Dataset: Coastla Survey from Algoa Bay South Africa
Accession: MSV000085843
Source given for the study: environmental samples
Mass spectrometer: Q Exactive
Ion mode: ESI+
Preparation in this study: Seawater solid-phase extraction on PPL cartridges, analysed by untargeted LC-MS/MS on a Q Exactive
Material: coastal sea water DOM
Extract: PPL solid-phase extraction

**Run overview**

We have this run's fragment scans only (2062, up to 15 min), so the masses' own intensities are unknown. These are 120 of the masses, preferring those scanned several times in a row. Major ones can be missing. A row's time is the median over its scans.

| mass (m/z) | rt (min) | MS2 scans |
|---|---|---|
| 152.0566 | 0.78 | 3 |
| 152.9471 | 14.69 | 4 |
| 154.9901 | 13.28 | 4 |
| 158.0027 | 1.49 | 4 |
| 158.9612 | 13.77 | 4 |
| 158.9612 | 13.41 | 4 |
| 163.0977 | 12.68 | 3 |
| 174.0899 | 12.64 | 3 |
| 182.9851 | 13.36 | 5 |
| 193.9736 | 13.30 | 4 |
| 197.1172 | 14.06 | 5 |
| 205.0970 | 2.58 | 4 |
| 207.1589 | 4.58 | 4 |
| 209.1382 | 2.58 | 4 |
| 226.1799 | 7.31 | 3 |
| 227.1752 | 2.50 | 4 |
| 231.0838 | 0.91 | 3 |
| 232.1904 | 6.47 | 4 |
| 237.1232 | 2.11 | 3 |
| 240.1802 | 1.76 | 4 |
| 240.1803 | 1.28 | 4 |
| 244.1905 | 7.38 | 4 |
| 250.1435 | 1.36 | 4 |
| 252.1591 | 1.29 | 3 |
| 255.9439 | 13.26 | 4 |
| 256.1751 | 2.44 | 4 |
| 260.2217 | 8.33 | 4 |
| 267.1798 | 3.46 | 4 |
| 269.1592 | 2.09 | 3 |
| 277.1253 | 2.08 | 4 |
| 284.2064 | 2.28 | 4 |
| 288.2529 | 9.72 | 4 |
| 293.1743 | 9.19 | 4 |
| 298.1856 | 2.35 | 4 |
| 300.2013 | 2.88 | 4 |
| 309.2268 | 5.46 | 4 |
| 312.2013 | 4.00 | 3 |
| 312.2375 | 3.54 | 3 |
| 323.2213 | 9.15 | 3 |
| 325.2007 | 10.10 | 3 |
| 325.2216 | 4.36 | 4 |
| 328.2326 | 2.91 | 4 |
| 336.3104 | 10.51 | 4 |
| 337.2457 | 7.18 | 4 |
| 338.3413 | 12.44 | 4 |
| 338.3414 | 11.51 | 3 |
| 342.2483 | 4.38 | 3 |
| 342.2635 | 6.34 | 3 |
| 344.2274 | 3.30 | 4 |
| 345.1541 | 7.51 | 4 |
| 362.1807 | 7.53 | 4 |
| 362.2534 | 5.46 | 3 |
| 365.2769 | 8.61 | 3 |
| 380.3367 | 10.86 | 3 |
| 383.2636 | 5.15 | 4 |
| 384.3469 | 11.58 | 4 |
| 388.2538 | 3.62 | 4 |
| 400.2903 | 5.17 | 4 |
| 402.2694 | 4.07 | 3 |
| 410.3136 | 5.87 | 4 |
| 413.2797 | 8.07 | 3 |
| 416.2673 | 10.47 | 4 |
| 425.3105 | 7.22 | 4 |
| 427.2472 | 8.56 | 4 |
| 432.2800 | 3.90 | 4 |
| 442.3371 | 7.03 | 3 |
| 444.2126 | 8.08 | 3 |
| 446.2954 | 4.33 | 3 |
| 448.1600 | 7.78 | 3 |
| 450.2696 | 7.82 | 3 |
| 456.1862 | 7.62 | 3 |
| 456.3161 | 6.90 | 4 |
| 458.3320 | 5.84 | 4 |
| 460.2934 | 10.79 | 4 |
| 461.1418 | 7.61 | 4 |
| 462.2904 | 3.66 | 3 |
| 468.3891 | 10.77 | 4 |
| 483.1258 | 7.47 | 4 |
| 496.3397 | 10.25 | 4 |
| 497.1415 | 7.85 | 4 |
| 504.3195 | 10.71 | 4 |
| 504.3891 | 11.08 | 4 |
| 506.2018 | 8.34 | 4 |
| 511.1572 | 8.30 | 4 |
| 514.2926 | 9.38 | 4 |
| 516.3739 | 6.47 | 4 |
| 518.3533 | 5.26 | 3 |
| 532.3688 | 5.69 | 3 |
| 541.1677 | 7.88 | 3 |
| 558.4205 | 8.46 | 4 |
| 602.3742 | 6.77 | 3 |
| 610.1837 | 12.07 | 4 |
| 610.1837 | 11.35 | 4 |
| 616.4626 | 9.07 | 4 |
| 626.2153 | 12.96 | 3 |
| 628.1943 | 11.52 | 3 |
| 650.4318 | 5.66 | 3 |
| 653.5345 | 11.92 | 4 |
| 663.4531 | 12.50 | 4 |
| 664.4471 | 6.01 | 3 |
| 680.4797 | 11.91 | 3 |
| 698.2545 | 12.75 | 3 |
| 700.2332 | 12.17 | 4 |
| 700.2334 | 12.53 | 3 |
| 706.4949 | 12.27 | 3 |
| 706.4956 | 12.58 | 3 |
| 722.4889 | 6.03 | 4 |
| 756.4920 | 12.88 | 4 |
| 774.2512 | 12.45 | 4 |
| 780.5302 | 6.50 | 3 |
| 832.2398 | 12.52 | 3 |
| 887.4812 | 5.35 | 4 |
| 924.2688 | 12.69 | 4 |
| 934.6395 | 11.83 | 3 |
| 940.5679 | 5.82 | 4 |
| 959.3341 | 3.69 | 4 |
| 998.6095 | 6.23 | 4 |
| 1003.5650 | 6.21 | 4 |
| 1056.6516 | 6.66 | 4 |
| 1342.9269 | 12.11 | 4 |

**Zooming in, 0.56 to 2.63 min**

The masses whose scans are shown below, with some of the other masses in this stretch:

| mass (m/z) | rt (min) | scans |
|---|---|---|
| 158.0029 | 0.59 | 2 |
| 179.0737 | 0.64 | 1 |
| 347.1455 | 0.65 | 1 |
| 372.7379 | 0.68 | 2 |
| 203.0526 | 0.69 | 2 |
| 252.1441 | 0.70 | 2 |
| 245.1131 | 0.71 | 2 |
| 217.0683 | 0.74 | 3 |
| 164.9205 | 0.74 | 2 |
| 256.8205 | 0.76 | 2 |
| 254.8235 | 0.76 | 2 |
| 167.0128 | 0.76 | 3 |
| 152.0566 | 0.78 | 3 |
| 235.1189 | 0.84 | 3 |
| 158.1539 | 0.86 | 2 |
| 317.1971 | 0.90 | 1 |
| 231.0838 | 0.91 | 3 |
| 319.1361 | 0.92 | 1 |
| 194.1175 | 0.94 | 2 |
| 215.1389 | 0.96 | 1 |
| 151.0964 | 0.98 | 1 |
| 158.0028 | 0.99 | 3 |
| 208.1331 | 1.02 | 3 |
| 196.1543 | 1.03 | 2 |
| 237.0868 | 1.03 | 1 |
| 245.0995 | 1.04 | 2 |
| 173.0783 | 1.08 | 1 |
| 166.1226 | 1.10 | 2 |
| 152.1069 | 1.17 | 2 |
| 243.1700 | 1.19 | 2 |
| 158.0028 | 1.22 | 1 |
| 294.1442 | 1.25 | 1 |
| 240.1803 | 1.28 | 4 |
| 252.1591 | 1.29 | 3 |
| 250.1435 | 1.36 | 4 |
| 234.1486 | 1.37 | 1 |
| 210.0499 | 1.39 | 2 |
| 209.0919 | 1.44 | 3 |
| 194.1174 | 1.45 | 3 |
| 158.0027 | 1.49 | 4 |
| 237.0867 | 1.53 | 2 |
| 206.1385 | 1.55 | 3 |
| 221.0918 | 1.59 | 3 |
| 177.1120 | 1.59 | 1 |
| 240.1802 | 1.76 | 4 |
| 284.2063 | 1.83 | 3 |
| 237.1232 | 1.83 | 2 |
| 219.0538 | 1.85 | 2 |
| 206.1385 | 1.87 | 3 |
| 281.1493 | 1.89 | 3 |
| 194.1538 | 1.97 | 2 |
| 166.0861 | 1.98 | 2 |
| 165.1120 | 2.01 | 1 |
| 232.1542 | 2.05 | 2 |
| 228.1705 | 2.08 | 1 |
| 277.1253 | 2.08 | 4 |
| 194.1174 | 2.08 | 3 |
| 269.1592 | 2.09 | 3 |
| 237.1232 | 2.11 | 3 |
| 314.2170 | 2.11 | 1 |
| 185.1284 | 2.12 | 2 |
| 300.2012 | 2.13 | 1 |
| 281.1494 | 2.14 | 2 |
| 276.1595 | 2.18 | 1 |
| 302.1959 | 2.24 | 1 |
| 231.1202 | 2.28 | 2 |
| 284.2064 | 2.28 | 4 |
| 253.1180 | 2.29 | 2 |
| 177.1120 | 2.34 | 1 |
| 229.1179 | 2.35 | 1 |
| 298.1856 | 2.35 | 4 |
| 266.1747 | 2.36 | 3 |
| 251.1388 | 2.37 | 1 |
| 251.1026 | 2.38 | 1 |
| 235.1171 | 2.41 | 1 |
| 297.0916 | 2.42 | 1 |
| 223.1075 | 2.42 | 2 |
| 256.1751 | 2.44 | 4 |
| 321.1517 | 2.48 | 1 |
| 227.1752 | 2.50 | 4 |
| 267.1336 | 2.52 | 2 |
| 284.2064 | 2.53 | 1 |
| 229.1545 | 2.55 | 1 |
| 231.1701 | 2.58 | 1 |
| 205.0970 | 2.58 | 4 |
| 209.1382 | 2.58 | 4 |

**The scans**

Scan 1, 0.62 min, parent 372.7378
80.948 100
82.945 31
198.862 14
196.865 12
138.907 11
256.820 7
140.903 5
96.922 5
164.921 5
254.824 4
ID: Likely inorganic or metal-containing ion.

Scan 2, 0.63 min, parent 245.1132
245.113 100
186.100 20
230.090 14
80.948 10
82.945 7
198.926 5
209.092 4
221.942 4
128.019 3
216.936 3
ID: Likely Palythine, COC1=C(NCC(=O)O)CC(O)(CO)CC1=N (C10H16N2O5, [M+H]+). Likely class: Carboxylic acids and derivatives.
Structure candidates for C10H16N2O5 [M+H]+, most likely first:
  75% Palythine, COC1=C(NCC(=O)O)CC(O)(CO)CC1=N
  25% none of these
Peak formulas, by exact mass:
  209.092 C10H13N2O3+ loss of 2 H2O
  230.090 C9H14N2O5+•
  245.113 precursor

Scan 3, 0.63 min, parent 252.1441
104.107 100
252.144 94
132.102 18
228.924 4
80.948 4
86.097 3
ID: Ion C10H22NO6+, likely [M]+ of C10H22NO6; structure open.
Structure candidates for C10H22NO6 [M]+, most likely first:
  20% C[N+](C)(C)CCOC(=O)C(O)C(O)C(O)CO (in silico)
  80% none of these
Peak formulas, by exact mass:
  104.107 C5H14NO+
  132.102 C6H14NO2+
  252.144 precursor

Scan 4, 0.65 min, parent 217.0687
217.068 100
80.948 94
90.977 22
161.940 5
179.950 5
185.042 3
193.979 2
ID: Likely inorganic or metal-containing ion.

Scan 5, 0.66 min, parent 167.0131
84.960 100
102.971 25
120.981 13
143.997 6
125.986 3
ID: Likely inorganic or metal-containing ion.

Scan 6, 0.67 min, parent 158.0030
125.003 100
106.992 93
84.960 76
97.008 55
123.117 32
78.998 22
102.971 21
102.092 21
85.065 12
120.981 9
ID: Reads as calcium adduct ion (CaC6H4N3+).

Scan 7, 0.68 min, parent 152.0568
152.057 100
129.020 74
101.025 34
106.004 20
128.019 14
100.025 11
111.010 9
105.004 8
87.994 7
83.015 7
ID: Composition C5H6N5O+; not identified further.

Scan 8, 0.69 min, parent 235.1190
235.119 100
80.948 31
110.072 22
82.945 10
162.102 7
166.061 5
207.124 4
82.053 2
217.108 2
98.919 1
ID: Composition C11H15N4O2+; not identified further.

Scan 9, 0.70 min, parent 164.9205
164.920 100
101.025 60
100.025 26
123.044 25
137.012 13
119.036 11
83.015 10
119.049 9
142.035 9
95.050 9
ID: No formula scored well. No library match.

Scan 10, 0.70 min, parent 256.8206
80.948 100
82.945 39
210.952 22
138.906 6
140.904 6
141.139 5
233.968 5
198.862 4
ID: Likely inorganic or metal-containing ion.

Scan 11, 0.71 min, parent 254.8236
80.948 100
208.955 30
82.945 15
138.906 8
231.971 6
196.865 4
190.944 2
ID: Likely inorganic or metal-containing ion.

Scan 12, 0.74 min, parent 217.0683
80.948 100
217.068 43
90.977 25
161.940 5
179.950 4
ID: Likely inorganic or metal-containing ion.

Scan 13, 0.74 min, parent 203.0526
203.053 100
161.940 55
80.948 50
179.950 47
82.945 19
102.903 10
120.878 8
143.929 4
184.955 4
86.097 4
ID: Ion formula probably C6H12NaO6+. The call may need more than this one scan. Some main peaks are unassigned, so the spectrum may be mixed.

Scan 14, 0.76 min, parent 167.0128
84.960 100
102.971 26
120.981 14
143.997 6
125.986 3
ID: Likely inorganic or metal-containing ion.

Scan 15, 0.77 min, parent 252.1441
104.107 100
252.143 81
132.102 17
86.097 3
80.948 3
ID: Fragments with one fitting formula: 132.102 C6H14NO2+, 104.107 C5H14NO+. Formula candidates: C10H22NO6+, score 0.77. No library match.

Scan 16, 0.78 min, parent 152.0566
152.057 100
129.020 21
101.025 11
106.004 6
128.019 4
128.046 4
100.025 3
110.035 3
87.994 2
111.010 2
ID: Composition C5H6N5O+; not identified further.

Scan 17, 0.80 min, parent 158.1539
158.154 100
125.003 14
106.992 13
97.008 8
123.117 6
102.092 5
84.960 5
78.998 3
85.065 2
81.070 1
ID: Ion formula probably C9H20NO+. A better scan would help confirm this.

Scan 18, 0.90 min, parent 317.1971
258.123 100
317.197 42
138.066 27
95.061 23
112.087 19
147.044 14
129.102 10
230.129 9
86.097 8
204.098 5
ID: Precursor loses C3H9N to 258.123. Fragments with one fitting formula: 138.066 C6H8N3O+, 129.102 C6H13N2O+, 112.087 C5H10N3+, 95.061 C5H7N2+, 86.097 C5H12N+. No formula scored well. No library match.

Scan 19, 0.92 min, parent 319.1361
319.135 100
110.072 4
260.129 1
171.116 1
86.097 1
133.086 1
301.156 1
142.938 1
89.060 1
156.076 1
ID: Fragments with one fitting formula: 133.086 C6H13O3+, 110.072 C5H8N3+, 89.060 C4H9O2+, 86.097 C5H12N+. Formula candidates: C10H19N6O6+, score 0.16. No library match.

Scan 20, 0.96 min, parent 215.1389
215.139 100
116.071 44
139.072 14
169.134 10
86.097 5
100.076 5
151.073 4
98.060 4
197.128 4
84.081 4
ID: Ion C10H19N2O3+, likely [M+H]+ of C10H18N2O3; structure open.
Peak formulas, by exact mass:
  84.081 C5H10N+
  86.097 C5H12N+
  98.060 C5H8NO+
  100.076 C5H10NO+
  116.071 C5H10NO2+ loss of C5H9NO
  169.134 C9H17N2O+ loss of CH2O2
  197.128 C10H17N2O2+ loss of H2O
  215.139 precursor

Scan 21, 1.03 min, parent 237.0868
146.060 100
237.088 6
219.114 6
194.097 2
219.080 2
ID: Composition C11H13N2O4+; not identified further.
Structure candidates for C11H12N2O4 [M+H]+, most likely first:
  34% 3-(3-hydroxy-2-oxo-2,3-dihydro-1H-indol-3-yl)-alanine, NC(CC1(O)C(=O)Nc2ccccc21)C(=O)O
  6% O=C(O)C(Cc1c[nH]c2ccc(O)cc12)NO
  4% Formylkynurenine, NC(CC(=O)c1ccccc1NC=O)C(=O)O
  56% none of these
Peak formulas, by exact mass:
  146.060 C9H8NO+ loss of C2H5NO3
  237.088 precursor

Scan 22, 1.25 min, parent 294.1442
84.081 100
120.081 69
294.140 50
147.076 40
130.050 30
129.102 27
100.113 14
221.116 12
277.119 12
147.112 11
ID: [M+H]+ of C14H19N3O4. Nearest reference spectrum Phe-Gln, NC(=O)CCC(NC(=O)C(N)Cc1ccccc1)C(=O)O; the fit is partial, so an isomer is as likely.
Peak formulas, by exact mass:
  84.081 C5H10N+
  120.081 C8H10N+
  129.102 C6H13N2O+
  130.050 C5H8NO3+
  147.076 C5H11N2O3+
  147.112 C6H15N2O2+
  277.119 C14H17N2O4+ loss of NH3

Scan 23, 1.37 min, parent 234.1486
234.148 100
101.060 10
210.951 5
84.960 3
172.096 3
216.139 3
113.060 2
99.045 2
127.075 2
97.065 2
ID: Composition C14H20NO2+; not identified further.
Peak formulas, by exact mass:
  97.065 C6H9O+
  99.045 C5H7O2+
  101.060 C5H9O2+
  113.060 C6H9O2+
  127.075 C7H11O2+
  216.139 C14H18NO+ loss of H2O
  234.148 precursor

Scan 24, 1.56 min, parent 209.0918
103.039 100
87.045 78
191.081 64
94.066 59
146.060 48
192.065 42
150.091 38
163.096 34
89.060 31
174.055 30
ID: [M+H]+ of C10H12N2O3; probably Kynurenine, Nc1ccccc1C(=O)CC(N)C(=O)O or a near isomer.
Structure candidates for C10H12N2O3 [M+H]+, most likely first:
  49% Kynurenine, Nc1ccccc1C(=O)CC(N)C(=O)O
  51% none of these
Peak formulas, by exact mass:
  87.045 C4H7O2+
  89.060 C4H9O2+
  94.066 C6H8N+
  103.039 C4H7O3+
  146.060 C9H8NO+ loss of CH5NO2
  150.091 C9H12NO+ loss of CHNO2
  174.055 C10H8NO2+ loss of H2O + NH3
  191.081 C10H11N2O2+ loss of H2O
  192.065 C10H10NO3+ loss of NH3

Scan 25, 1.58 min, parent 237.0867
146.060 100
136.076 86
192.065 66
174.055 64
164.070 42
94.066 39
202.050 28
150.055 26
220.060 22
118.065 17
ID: Formula C11H12N2O4, ion [M+H]+. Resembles Formylkynurenine (NC(CC(=O)c1ccccc1NC=O)C(=O)O) but not peak for peak; possibly an isomer.
Peak formulas, by exact mass:
  94.066 C6H8N+
  118.065 C8H8N+
  136.076 C8H10NO+
  146.060 C9H8NO+ loss of C2H5NO3
  150.055 C8H8NO2+ loss of C3H5NO2
  164.070 C9H10NO2+ loss of C2H3NO2
  174.055 C10H8NO2+ loss of CH5NO2
  192.065 C10H10NO3+ loss of CH3NO
  202.050 C11H8NO3+ loss of H2O + NH3
  220.060 C11H10NO4+ loss of NH3

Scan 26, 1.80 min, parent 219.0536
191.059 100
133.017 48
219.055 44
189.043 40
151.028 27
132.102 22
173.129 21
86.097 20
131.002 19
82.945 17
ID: Reads as calcium adduct ion (CaC7H15O5+).

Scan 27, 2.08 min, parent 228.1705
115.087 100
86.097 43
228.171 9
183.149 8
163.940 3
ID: Ion C11H22N3O2+, likely [M+H]+ of C11H21N3O2; structure open.
Structure candidates for C11H21N3O2 [M+H]+, most likely first:
  6% 1-[(2S)-2-amino-3-methylpentanoyl]pyrrolidine-2-carboxamide, CCC(C)C(N)C(=O)N1CCCC1C(N)=O
  5% 1-[(2S)-2-amino-4-methylpentanoyl]pyrrolidine-2-carboxamide, CC(C)CC(N)C(=O)N1CCCC1C(N)=O
  89% none of these
Peak formulas, by exact mass:
  86.097 C5H12N+
  115.087 C5H11N2O+
  183.149 C10H19N2O+ loss of CH3NO
  228.171 precursor

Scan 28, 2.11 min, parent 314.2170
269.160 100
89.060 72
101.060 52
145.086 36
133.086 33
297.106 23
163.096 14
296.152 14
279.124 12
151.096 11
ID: Ion C13H32NO7+, likely [M+NH4]+ of C13H28O7; structure open.
Peak formulas, by exact mass:
  89.060 C4H9O2+
  101.060 C5H9O2+
  133.086 C6H13O3+
  145.086 C7H13O3+
  151.096 C6H15O4+
  269.160 C11H25O7+ loss of C2H7N

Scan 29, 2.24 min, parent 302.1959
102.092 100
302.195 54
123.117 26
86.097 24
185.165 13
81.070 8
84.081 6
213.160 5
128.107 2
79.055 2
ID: Ion formula probably C15H28NO5+.
Structure candidates for C15H27NO5 [M+H]+, most likely first:
  18% CC1(C)CC(OC(=O)CCC(=O)O)CC(C)(C)N1CCO
  5% CCON1C(C)(C)CC(OC(=O)CCC(=O)O)CC1(C)C
  77% none of these
Peak formulas, by exact mass:
  81.070 C6H9+
  84.081 C5H10N+
  86.097 C5H12N+
  102.092 C5H12NO+
  123.117 C9H15+
  302.195 precursor

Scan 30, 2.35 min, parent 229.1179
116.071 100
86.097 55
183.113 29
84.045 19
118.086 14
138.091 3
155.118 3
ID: Ion C10H17N2O4+, likely [M+H]+ of C10H16N2O4; structure open.
Structure candidates for C10H16N2O4 [M+H]+, most likely first:
  24% Pyroglutamylvaline, CC(C)C(NC(=O)C1CCC(=O)N1)C(=O)O
  3% Hydroxyprolyl-Proline, O=C(O)C1CCCN1C(=O)C1CC(O)CN1
  3% CC(C)C(N)C(=O)N1C(=O)CCC1C(=O)O
  70% none of these
Peak formulas, by exact mass:
  84.045 C4H6NO+
  86.097 C5H12N+
  116.071 C5H10NO2+
  118.086 C5H12NO2+
  183.113 C9H15N2O2+ loss of CH2O2

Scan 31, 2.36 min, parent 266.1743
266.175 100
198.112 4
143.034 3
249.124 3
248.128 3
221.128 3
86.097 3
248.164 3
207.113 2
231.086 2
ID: Composition C15H24NO3+; not identified further.
Peak formulas, by exact mass:
  86.097 C5H12N+
  198.112 C10H16NO3+ loss of C5H8
  266.175 precursor

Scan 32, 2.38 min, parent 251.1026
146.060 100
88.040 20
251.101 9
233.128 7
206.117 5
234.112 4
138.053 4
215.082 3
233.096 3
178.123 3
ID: Ion C12H15N2O4+, likely [M+H]+ of C12H14N2O4; structure open.
Structure candidates for C12H14N2O4 [M+H]+, most likely first:
  10% COC(=O)C(N)CC1(O)C(=O)Nc2ccccc21 (in silico)
  90% none of these
Peak formulas, by exact mass:
  88.040 C3H6NO2+
  146.060 C9H8NO+
  251.101 precursor

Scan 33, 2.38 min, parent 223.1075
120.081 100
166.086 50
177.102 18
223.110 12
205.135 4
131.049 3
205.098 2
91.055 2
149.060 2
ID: Neutral formula C11H14N2O3 ([M+H]+); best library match Glycyl-L-phenylalanine, SMILES NCC(=O)NC(Cc1ccccc1)C(=O)O.
Peak formulas, by exact mass:
  120.081 C8H10N+ phenylalanine immonium
  131.049 C9H7O+ loss of C2H8N2O2
  149.060 C9H9O2+ loss of C2H6N2O
  166.086 C9H12NO2+ loss of C2H3NO
  177.102 C10H13N2O+ loss of CH2O2
  205.098 C11H13N2O2+ loss of H2O
  223.110 precursor

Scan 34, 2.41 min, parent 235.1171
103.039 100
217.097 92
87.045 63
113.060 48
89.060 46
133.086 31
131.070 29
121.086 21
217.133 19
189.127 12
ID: Ion C10H19O6+, likely [M+H]+ of C10H18O6; structure open.
Peak formulas, by exact mass:
  87.045 C4H7O2+
  89.060 C4H9O2+
  103.039 C4H7O3+
  113.060 C6H9O2+
  121.086 C5H13O3+
  131.070 C6H11O3+
  133.086 C6H13O3+

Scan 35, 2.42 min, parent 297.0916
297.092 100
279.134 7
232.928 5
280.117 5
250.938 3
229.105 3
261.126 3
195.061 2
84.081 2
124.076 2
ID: Fragments with one fitting formula: 124.076 C7H10NO+, 84.081 C5H10N+. No formula scored well. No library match.

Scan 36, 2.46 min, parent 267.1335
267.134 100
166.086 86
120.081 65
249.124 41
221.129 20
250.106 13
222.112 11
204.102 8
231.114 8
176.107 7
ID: Ion C13H19N2O4+, likely [M+H]+ of C13H18N2O4; structure open.
Peak formulas, by exact mass:
  120.081 C8H10N+
  166.086 C9H12NO2+
  176.107 C11H14NO+ loss of C2H5NO3
  204.102 C12H14NO2+ loss of CH5NO2
  221.129 C12H17N2O2+ loss of CH2O2
  231.114 C13H15N2O2+ loss of 2 H2O
  249.124 C13H17N2O3+ loss of H2O
  267.134 precursor

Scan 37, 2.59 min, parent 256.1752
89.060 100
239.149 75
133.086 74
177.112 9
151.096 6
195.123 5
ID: C10H22O6, seen as [M+NH4]+; assigned to pentaethylene glycol, OCCOCCOCCOCCOCCO. Likely class: Organooxygen compounds.
Structure candidates for C10H22O6 [M+NH4]+, most likely first:
  91% pentaethylene glycol, OCCOCCOCCOCCOCCO
  9% none of these
Peak formulas, by exact mass:
  89.060 C4H9O2+
  133.086 C6H13O3+
  151.096 C6H15O4+
  177.112 C8H17O4+
  195.123 C8H19O5+ loss of C2H7NO
  239.149 C10H23O6+ loss of NH3

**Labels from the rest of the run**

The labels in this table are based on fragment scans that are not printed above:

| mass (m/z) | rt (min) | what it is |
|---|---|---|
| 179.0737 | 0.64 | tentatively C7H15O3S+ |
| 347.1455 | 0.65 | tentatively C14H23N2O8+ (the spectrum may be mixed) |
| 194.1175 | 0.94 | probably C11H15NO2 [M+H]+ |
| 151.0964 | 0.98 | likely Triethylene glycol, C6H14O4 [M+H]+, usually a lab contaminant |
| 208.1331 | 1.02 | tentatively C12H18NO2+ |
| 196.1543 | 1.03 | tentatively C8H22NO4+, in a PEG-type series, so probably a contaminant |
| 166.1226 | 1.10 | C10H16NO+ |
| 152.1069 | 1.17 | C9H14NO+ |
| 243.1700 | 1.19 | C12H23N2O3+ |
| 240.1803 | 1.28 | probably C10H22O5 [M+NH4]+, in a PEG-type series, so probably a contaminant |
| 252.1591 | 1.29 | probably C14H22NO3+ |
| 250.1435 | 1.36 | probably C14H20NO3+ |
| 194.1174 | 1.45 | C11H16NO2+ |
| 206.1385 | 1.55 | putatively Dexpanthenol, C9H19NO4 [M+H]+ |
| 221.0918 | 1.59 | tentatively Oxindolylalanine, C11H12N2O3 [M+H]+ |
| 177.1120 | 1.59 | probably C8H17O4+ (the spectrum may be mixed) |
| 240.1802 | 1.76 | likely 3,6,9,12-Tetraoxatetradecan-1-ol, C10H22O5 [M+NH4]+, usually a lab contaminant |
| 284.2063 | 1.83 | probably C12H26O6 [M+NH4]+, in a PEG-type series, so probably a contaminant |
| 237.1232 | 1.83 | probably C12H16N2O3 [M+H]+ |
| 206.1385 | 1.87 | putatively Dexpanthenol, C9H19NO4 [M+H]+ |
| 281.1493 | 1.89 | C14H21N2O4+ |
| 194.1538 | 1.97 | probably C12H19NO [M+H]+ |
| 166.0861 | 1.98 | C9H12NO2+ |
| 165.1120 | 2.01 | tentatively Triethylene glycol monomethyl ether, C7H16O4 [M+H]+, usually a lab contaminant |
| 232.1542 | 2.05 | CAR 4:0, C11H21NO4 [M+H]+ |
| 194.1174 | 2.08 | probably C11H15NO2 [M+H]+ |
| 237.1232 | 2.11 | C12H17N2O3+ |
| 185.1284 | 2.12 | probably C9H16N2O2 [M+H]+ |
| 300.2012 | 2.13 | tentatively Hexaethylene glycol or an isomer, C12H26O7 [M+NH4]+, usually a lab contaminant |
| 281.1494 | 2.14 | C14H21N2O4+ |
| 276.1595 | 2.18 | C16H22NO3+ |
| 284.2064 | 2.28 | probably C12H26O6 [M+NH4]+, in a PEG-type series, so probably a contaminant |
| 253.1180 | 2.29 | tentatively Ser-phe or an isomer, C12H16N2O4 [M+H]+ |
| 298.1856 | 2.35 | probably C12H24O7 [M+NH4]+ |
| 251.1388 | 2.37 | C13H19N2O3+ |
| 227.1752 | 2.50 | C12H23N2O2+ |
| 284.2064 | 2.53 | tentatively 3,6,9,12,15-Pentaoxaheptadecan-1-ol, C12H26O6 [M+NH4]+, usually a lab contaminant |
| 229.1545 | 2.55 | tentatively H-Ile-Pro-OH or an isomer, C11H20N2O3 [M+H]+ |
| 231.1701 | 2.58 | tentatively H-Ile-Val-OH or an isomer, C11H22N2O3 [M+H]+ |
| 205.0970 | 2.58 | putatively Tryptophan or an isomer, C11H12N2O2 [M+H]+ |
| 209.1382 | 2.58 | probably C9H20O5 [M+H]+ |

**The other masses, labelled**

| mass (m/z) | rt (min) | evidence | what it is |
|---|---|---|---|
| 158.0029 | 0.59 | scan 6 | probably a calcium adduct ion |
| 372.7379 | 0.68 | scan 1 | probably an inorganic or metal-containing ion |
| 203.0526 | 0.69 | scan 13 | tentatively C6H12NaO6+ (the spectrum may be mixed) |
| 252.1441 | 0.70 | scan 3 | probably C10H22NO6 [M]+ |
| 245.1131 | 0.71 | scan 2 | likely Palythine, C10H16N2O5 [M+H]+ |
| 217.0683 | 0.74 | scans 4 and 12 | probably an inorganic or metal-containing ion |
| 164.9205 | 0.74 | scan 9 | unknown |
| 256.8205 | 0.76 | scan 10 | probably an inorganic or metal-containing ion |
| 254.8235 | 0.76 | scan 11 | probably an inorganic or metal-containing ion |
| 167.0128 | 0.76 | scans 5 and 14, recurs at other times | probably an inorganic or metal-containing ion (perhaps background, or a peak's tail) |
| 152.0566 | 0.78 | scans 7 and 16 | probably C5H6N5O+ |
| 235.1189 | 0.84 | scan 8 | probably C11H15N4O2+ |
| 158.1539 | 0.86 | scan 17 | tentatively C9H20NO+ |
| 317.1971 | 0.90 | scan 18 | unknown |
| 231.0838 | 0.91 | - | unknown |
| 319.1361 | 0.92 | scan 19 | unknown |
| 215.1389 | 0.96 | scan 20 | probably C10H18N2O3 [M+H]+ |
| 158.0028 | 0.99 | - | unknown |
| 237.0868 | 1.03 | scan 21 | C11H13N2O4+ |
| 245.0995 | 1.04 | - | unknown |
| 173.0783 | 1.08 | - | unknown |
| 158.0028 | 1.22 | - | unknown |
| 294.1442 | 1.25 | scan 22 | tentatively Phe-Gln or an isomer, C14H19N3O4 [M+H]+ |
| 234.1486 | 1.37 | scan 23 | C14H20NO2+ |
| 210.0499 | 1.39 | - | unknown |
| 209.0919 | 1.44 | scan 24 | likely Kynurenine or an isomer, C10H12N2O3 [M+H]+ |
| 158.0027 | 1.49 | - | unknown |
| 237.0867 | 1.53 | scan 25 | tentatively Formylkynurenine or an isomer, C11H12N2O4 [M+H]+ |
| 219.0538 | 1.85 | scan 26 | probably a calcium adduct ion |
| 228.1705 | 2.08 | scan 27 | probably C11H21N3O2 [M+H]+ |
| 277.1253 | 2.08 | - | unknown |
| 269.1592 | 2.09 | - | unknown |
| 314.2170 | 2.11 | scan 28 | probably C13H28O7 [M+NH4]+ |
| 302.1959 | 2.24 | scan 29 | tentatively C15H28NO5+ |
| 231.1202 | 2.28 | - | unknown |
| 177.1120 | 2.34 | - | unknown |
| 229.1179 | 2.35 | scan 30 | probably C10H16N2O4 [M+H]+ |
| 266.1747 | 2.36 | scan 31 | C15H24NO3+ |
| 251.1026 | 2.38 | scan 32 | probably C12H14N2O4 [M+H]+ |
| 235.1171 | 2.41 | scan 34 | probably C10H18O6 [M+H]+ |
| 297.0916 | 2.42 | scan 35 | unknown |
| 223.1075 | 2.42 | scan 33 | putatively Glycyl-L-phenylalanine, C11H14N2O3 [M+H]+ |
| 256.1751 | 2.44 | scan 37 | pentaethylene glycol, C10H22O6 [M+NH4]+, usually a lab contaminant |
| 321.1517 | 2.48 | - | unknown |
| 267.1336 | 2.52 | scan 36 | probably C13H18N2O4 [M+H]+ |